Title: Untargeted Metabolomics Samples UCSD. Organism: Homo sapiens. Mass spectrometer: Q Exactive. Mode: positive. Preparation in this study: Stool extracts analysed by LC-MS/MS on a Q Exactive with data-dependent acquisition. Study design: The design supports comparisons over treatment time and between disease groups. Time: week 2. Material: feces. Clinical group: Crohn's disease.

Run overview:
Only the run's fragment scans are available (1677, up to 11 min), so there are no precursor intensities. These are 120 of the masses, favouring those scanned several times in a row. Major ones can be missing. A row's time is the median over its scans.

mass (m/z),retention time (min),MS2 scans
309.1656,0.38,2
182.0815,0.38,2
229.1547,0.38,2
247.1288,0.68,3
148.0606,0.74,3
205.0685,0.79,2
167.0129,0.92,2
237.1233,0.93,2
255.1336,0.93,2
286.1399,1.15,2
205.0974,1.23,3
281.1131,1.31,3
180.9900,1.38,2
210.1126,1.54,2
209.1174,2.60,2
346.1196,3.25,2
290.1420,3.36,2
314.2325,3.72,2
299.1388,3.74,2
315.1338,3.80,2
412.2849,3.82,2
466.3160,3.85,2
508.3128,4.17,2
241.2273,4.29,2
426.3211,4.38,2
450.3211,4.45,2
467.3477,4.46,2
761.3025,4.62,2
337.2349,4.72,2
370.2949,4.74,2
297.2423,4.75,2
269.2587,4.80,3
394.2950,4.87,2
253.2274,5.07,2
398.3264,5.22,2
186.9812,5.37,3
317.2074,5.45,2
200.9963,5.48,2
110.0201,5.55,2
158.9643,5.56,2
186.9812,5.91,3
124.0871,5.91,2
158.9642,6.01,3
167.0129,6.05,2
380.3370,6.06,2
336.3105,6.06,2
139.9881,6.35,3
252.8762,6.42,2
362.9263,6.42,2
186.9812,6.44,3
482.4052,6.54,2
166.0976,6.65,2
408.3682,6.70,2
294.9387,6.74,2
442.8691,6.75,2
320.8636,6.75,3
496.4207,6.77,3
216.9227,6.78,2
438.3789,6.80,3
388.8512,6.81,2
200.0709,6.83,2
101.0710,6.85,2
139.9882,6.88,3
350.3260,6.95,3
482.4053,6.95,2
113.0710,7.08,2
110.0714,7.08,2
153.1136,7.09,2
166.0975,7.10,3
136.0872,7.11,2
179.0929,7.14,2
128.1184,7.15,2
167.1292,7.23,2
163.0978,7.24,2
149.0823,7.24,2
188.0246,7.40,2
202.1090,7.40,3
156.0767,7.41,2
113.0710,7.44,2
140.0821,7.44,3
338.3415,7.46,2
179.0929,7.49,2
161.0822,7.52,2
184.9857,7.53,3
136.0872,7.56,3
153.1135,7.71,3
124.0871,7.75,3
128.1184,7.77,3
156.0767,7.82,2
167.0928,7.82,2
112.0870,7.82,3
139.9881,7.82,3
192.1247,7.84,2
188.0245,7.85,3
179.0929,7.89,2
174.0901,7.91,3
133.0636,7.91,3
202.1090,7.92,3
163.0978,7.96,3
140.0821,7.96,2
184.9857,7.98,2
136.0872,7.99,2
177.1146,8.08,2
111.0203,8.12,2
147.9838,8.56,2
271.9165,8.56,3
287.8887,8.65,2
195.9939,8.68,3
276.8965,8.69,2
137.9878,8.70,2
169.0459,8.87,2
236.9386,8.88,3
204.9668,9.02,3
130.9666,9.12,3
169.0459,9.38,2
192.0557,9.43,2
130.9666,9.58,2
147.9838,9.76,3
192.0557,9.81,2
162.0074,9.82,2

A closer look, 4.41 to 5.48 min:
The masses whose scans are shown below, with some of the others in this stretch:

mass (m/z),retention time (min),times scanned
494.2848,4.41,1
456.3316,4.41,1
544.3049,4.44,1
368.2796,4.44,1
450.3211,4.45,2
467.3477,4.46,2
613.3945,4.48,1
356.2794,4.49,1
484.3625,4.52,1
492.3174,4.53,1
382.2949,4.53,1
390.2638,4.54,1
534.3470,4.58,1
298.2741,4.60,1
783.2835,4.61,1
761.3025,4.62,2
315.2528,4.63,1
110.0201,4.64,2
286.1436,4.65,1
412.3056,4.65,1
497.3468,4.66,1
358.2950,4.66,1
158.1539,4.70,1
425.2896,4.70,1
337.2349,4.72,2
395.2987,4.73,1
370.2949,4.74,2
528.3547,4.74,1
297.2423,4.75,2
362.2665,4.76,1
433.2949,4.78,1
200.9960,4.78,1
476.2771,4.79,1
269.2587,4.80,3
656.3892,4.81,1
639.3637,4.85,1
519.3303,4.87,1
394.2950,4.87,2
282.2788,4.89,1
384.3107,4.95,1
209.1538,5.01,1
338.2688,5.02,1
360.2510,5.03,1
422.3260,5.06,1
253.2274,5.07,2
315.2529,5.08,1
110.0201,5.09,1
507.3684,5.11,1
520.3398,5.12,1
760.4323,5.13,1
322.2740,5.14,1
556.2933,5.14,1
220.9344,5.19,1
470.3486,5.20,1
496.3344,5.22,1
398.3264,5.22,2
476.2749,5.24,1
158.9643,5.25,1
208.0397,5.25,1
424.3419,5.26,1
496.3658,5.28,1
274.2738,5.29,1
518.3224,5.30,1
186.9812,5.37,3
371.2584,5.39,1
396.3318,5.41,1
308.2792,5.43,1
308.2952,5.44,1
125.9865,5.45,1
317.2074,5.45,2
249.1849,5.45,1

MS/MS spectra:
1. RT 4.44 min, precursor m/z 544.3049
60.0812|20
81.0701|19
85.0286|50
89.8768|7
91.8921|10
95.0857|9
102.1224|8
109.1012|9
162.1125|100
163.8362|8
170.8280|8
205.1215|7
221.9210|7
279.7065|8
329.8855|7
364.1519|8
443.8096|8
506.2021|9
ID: Low-mass fragments fit 162.1125 C7H16NO3+, 109.1012 C8H13+, 85.0286 C4H5O2+, 81.0701 C6H9+, 60.0812 C3H10N+. Candidate ion formulas, none certain: C34H42NO5+ 0.36. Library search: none.

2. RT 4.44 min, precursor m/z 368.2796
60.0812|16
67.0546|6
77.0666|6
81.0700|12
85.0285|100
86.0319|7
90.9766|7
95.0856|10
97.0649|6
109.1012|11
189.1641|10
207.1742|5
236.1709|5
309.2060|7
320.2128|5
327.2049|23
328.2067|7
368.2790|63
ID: Fragments are those of a acylcarnitine. Mass fits CAR 14:2, C21H37NO4, as [M+H]+.

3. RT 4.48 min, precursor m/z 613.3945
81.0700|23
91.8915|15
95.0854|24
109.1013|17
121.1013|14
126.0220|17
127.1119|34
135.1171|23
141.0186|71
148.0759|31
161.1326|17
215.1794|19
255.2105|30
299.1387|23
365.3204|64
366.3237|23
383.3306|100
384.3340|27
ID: Assigned product ions: 383.3306 C27H43O+, 255.2105 C19H27+, 141.0186 C6H5O4+, 127.1119 C8H15O+. Likely formula C33H56O10 ([M+H]+, ion C33H57O10+). Estimated probability 0.93. Likely class: Steroids and steroid derivatives.

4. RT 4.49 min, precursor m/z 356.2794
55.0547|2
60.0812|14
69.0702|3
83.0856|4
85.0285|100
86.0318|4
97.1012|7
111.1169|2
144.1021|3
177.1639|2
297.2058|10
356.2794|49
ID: Fragments: 297.2058 C17H29O4+, 85.0285 C4H5O2+, 60.0812 C3H10N+. CAR 13:1, C20H37NO4, [M+H]+; acylcarnitine by its class-specific fragments.

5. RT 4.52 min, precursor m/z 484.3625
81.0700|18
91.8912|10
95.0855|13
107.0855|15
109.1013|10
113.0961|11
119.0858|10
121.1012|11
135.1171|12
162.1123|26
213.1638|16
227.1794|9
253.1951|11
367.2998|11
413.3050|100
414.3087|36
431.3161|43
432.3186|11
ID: Composition C27H50NO6+; not identified further. Estimated probability 0.99. Likely class: Steroids and steroid derivatives.

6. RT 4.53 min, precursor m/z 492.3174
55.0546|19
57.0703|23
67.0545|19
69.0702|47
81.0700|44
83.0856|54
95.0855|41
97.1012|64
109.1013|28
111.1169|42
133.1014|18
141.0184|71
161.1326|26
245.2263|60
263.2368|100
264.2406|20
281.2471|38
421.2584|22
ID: Likely formula C24H42O9 ([M+NH4]+, ion C24H46NO9+). Estimated probability 0.94. Likely class: Fatty Acyls.
Chance of each structure for C24H42O9 [M+NH4]+: 0.08 CCCCCCC(CC=CCCCCCCCC(=O)O)OC1OC(C(=O)O)C(O)C(O)C1O (in silico); 0.03 CCCCCCCCC=CC(CCCCCCC(=O)O)OC1OC(C(=O)O)C(O)C(O)C1O (in silico); 0.89 other

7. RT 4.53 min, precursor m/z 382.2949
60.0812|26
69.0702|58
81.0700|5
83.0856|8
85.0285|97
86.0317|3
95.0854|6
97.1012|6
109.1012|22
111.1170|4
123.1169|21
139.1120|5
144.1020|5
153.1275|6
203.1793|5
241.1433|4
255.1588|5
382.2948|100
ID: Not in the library, but it fragments like CAR 18:2 offset by -42.0470 = -C3H6. (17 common, 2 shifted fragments) Formula C22H39NO4, [M+H]+. Most simply C3H6 fewer (shorter chain), position undetermined. The link is tentative.

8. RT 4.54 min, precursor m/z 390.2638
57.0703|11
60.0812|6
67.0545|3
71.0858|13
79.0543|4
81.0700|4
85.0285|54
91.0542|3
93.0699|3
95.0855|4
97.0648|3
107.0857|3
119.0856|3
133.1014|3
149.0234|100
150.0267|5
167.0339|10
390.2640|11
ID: Composition C23H36NO4+; not identified further. Estimated probability 0.99. Likely class: Fatty Acyls.

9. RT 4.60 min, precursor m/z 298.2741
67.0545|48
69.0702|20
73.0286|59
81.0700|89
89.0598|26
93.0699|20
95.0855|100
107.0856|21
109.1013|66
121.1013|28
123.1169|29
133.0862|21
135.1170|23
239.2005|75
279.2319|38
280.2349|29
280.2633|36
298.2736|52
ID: Composition C18H36NO2+; not identified further. Estimated probability 1.00.

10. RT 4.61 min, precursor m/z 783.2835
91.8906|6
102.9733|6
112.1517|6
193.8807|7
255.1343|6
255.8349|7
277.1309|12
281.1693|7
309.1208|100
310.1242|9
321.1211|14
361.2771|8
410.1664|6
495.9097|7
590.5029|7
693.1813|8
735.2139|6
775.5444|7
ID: Best ion formula, uncertain: C39H44N4NaO12+. Estimated probability 0.55.
Chance of each structure for C39H44N4O12 [M+Na]+: 0.24 Bilirubin glucuronide, C=CC1=C(C)C(=Cc2[nH]c(Cc3[nH]c(C=C4NC(=O)C(C)=C4C=C)c(C)c3CCC(=O)O)c(CCC(=O)OC3OC(C(=O)O)C(O)C(O)C3O)c2C)NC1=O; 0.20 mono(glucosyluronic acid)bilirubin, C=CC1=C(C)C(=Cc2[nH]c(Cc3[nH]c(C=C4NC(=O)C(C)=C4C=C)c(C)c3CCC(=O)OC3OC(C(=O)O)C(O)C(O)C3O)c(CCC(=O)O)c2C)NC1=O; 0.56 other

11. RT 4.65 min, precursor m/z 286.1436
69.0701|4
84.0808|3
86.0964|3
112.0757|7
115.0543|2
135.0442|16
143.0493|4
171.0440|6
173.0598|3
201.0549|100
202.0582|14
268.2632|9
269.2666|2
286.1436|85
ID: [M+H]+, C17H19NO3, C(=O)(C=CC=Cc1ccc2c(c1)OCO2)N1CCCCC1, Piperine [level 2]

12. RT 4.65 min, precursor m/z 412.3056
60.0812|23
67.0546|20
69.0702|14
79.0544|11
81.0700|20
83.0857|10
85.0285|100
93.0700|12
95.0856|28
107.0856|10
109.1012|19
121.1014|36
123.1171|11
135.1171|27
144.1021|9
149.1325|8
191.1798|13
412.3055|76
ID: Assigned ions: 121.1014 C9H13+, 95.0856 C7H11+, 85.0285 C4H5O2+. Lipid: CAR 16:2;O (C23H41NO5, [M+H]+).

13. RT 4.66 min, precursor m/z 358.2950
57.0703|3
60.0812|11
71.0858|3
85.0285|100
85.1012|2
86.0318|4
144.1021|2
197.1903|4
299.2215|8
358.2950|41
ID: CAR 13:0, C20H39NO4, [M+H]+; acylcarnitine by its class-specific fragments.

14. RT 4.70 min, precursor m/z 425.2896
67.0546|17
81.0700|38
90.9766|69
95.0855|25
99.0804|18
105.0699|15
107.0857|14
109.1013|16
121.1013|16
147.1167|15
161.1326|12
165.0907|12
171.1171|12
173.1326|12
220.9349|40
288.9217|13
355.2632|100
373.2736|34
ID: Assigned ions: 99.0804 C6H11O+, 95.0855 C7H11+, 81.0700 C6H9+. Likely formula C24H40O6 ([M+H]+, ion C24H41O6+). Estimated probability 0.75.

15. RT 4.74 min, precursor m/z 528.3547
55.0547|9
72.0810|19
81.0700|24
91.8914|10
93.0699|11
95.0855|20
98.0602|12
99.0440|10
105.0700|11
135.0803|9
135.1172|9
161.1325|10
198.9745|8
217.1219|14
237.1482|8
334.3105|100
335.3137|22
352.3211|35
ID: Low-mass fragments fit 105.0700 C8H9+, 98.0602 C5H8NO+, 95.0855 C7H11+, 81.0700 C6H9+, 72.0810 C4H10N+. Candidate ion formulas, none certain: C28H50NO8+ 0.24. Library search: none.

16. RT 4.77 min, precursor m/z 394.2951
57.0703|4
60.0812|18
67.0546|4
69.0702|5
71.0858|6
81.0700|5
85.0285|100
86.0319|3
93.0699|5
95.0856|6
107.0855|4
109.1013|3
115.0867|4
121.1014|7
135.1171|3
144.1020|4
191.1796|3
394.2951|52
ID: Composition C23H40NO4+; not identified further. Estimated probability 1.00. Likely class: Fatty Acyls.

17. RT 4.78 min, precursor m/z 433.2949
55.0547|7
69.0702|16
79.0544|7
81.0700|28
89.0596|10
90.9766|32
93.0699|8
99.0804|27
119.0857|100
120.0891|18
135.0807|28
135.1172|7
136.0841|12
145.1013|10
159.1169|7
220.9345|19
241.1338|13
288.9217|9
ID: Best ion formula, uncertain: C26H41O5+. Estimated probability 0.80.

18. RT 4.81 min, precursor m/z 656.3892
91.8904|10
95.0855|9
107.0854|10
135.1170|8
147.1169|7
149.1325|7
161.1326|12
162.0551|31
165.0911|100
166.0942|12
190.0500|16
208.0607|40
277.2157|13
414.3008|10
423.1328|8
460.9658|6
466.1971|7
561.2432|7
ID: Low-mass fragments fit 165.0911 C10H13O2+, 161.1326 C12H17+, 135.1170 C10H15+, 107.0854 C8H11+, 95.0855 C7H11+. Formula: undetermined. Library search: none.

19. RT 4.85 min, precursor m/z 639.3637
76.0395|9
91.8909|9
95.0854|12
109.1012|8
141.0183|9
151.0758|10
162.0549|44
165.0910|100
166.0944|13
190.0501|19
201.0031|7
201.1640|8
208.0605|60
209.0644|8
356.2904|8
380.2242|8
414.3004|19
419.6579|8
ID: Low-mass fragments fit 151.0758 C9H11O2+, 141.0183 C6H5O4+, 109.1012 C8H13+, 95.0854 C7H11+, 76.0395 C2H6NO2+. Formula: undetermined. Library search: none.

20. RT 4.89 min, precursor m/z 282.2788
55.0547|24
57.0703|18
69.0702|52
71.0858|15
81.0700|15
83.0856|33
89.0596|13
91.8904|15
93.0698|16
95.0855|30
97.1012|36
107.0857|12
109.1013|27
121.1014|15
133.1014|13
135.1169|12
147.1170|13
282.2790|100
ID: Composition C18H36NO+; not identified further. Estimated probability 1.00.

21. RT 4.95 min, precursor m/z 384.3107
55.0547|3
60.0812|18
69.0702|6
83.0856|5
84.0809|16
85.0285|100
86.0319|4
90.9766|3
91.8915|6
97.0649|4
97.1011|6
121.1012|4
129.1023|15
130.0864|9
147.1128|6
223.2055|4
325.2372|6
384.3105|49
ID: Assigned ions: 85.0285 C4H5O2+, 60.0812 C3H10N+. Level 3: CAR 15:1 | C22H41NO4 | [M+H]+.

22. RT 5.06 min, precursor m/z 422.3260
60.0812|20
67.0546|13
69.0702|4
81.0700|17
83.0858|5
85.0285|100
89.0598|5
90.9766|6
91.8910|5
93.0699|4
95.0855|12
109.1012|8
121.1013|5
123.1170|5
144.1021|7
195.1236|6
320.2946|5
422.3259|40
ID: Composition C25H44NO4+; not identified further. Estimated probability 1.00. Likely class: Fatty Acyls.

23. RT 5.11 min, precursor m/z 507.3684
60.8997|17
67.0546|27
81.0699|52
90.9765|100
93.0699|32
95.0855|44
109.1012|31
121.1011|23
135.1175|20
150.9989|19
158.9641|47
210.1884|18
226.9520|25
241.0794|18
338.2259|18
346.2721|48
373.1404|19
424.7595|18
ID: Fragments: 121.1011 C9H13+, 109.1012 C8H13+, 95.0855 C7H11+, 93.0699 C7H9+, 81.0699 C6H9+, 67.0546 C5H7+. Best ion formula, uncertain: C30H51O6+. Some main peaks are unassigned, so the spectrum may be mixed.

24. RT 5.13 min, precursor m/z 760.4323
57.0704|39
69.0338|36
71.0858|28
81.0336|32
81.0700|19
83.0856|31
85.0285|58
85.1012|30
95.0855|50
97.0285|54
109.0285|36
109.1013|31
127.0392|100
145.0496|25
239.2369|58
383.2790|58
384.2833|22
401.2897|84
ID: Likely formula C34H62O17 ([M+NH4]+, ion C34H66NO17+). Estimated probability 0.97.

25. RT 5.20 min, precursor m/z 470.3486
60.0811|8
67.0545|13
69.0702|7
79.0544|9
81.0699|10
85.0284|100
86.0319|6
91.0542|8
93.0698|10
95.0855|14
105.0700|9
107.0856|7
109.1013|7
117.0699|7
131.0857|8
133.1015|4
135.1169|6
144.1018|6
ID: Peaks explained: 95.0855 C7H11+, 85.0284 C4H5O2+, 67.0545 C5H7+. Level 3: CAR 19:2;O2 | C26H47NO6 | [M+H]+.

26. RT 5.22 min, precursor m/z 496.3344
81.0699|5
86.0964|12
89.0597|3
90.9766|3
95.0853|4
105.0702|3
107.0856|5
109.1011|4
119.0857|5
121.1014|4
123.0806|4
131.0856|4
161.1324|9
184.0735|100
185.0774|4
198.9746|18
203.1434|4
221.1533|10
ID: Low-mass fragments fit 161.1324 C12H17+, 119.0857 C9H11+, 86.0964 C5H12N+. Formula: undetermined. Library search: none.

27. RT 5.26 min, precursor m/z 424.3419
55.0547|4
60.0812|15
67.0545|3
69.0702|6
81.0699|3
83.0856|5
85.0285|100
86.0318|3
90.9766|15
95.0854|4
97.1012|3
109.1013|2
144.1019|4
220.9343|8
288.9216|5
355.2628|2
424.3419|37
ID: Composition C25H46NO4+; not identified further. Estimated probability 0.99. Likely class: Fatty Acyls.

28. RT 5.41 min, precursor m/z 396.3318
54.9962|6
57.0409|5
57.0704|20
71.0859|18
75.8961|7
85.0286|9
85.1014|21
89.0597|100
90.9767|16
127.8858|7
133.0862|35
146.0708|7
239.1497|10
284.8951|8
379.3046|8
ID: Fragment formulas: 133.0862 C6H13O3+, 89.0597 C4H9O2+. Likely formula C20H42O6 ([M+NH4]+, ion C20H46NO6+). Estimated probability 0.94. Likely class: Organooxygen compounds.
Chance of each structure for C20H42O6 [M+NH4]+: 0.52 2-[2-[2-[2-(2-decoxyethoxy)ethoxy]ethoxy]ethoxy]ethanol, CCCCCCCCCCOCCOCCOCCOCCOCCO; 0.06 CCCCC(C)CCCCOCCOCCOCCOCCOCCO; 0.05 CCCCCCC(C)CCOCCOCCOCCOCCOCCO; 0.04 CC(C)CCCCCCCOCCOCCOCCOCCOCCO; 0.04 CCCCCC(C)CCCOCCOCCOCCOCCOCCO; 0.29 other

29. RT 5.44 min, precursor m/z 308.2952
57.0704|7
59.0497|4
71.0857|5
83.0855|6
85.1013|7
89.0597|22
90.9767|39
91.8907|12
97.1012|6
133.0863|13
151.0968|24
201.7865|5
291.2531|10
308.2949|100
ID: Low-mass fragments fit 97.1012 C7H13+, 89.0597 C4H9O2+, 85.1013 C6H13+, 83.0855 C6H11+, 57.0704 C4H9+. Formula: undetermined. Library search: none.

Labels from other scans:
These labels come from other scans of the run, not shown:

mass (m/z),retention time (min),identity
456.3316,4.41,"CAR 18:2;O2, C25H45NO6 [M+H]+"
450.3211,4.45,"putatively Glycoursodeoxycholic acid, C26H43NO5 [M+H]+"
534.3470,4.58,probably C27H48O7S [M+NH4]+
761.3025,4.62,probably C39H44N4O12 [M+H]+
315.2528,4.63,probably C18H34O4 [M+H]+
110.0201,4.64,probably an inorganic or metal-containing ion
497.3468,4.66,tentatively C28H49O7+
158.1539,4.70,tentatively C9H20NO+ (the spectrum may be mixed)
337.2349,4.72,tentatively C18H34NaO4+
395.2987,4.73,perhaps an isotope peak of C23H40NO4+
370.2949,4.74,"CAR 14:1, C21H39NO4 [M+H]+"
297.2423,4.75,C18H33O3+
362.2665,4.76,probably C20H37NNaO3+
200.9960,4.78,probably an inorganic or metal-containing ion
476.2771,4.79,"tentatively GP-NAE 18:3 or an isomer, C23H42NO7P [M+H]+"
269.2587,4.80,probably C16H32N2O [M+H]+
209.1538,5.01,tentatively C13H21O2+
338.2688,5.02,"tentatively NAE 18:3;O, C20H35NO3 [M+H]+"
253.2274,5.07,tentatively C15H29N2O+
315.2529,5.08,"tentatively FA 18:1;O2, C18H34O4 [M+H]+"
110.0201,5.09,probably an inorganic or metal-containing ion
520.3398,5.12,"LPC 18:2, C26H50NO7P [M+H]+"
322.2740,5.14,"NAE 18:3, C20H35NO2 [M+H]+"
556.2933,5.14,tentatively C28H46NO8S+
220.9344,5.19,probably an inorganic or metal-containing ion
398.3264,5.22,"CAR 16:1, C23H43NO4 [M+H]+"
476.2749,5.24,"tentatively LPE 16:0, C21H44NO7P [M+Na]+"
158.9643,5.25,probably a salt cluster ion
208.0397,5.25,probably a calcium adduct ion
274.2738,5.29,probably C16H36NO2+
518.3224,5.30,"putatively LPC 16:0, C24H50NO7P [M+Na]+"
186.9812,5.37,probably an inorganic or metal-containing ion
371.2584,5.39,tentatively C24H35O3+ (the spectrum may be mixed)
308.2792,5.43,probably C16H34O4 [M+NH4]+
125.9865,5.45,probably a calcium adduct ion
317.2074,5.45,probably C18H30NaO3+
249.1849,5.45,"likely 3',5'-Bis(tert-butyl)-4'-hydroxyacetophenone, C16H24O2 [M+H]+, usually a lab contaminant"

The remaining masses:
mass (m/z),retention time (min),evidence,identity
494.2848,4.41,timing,probably [M+2Na-H]+ of the molecule that gives 450.3211 (putatively Glycoursodeoxycholic acid)
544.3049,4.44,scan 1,not assigned
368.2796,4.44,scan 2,"CAR 14:2, C21H37NO4 [M+H]+"
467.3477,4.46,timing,probably [M+NH4]+ of the molecule that gives 450.3211 (putatively Glycoursodeoxycholic acid)
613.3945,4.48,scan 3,probably C33H56O10 [M+H]+
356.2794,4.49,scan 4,"CAR 13:1, C20H37NO4 [M+H]+"
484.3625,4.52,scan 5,C27H50NO6+
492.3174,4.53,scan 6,probably C24H42O9 [M+NH4]+
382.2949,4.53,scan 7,probably C22H39NO4 [M+H]+
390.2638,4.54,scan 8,C23H36NO4+
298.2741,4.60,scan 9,C18H36NO2+
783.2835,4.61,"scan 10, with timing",probably [M+Na]+ of the molecule that gives 761.3025 (C39H44N4O12)
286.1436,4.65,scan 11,"putatively Piperine, C17H19NO3 [M+H]+"
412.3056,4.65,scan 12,"CAR 16:2;O, C23H41NO5 [M+H]+"
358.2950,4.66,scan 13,"CAR 13:0, C20H39NO4 [M+H]+"
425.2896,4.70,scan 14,probably C24H40O6 [M+H]+
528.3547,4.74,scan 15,not assigned
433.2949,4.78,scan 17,tentatively C26H41O5+
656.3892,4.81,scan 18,not assigned
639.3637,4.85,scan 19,not assigned
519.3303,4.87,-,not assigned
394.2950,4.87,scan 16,C23H40NO4+
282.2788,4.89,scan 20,C18H36NO+
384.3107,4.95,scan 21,"CAR 15:1, C22H41NO4 [M+H]+"
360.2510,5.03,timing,probably [M+Na]+ of the molecule that gives 338.2688 (tentatively NAE 18:3;O)
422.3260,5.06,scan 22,C25H44NO4+
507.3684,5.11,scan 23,tentatively C30H51O6+ (the spectrum may be mixed)
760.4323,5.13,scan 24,probably C34H62O17 [M+NH4]+
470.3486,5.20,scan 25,"CAR 19:2;O2, C26H47NO6 [M+H]+"
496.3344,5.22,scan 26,not assigned
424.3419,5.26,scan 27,C25H46NO4+
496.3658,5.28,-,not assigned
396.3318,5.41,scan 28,probably C20H42O6 [M+NH4]+
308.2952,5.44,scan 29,not assigned

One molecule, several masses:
- At 4.45 min, 3 masses probably come from one molecule, putatively Glycoursodeoxycholic acid (C26H43NO5): 450.3211 [M+H]+, 467.3477 [M+NH4]+ and 494.2848 [M+2Na-H]+.
- At 4.62 min, 2 masses probably come from one molecule, C39H44N4O12: 761.3025 [M+H]+ and 783.2835 [M+Na]+.
- At 5.02 min, 2 masses probably come from one molecule, tentatively NAE 18:3;O (C20H35NO3): 338.2688 [M+H]+ and 360.2510 [M+Na]+.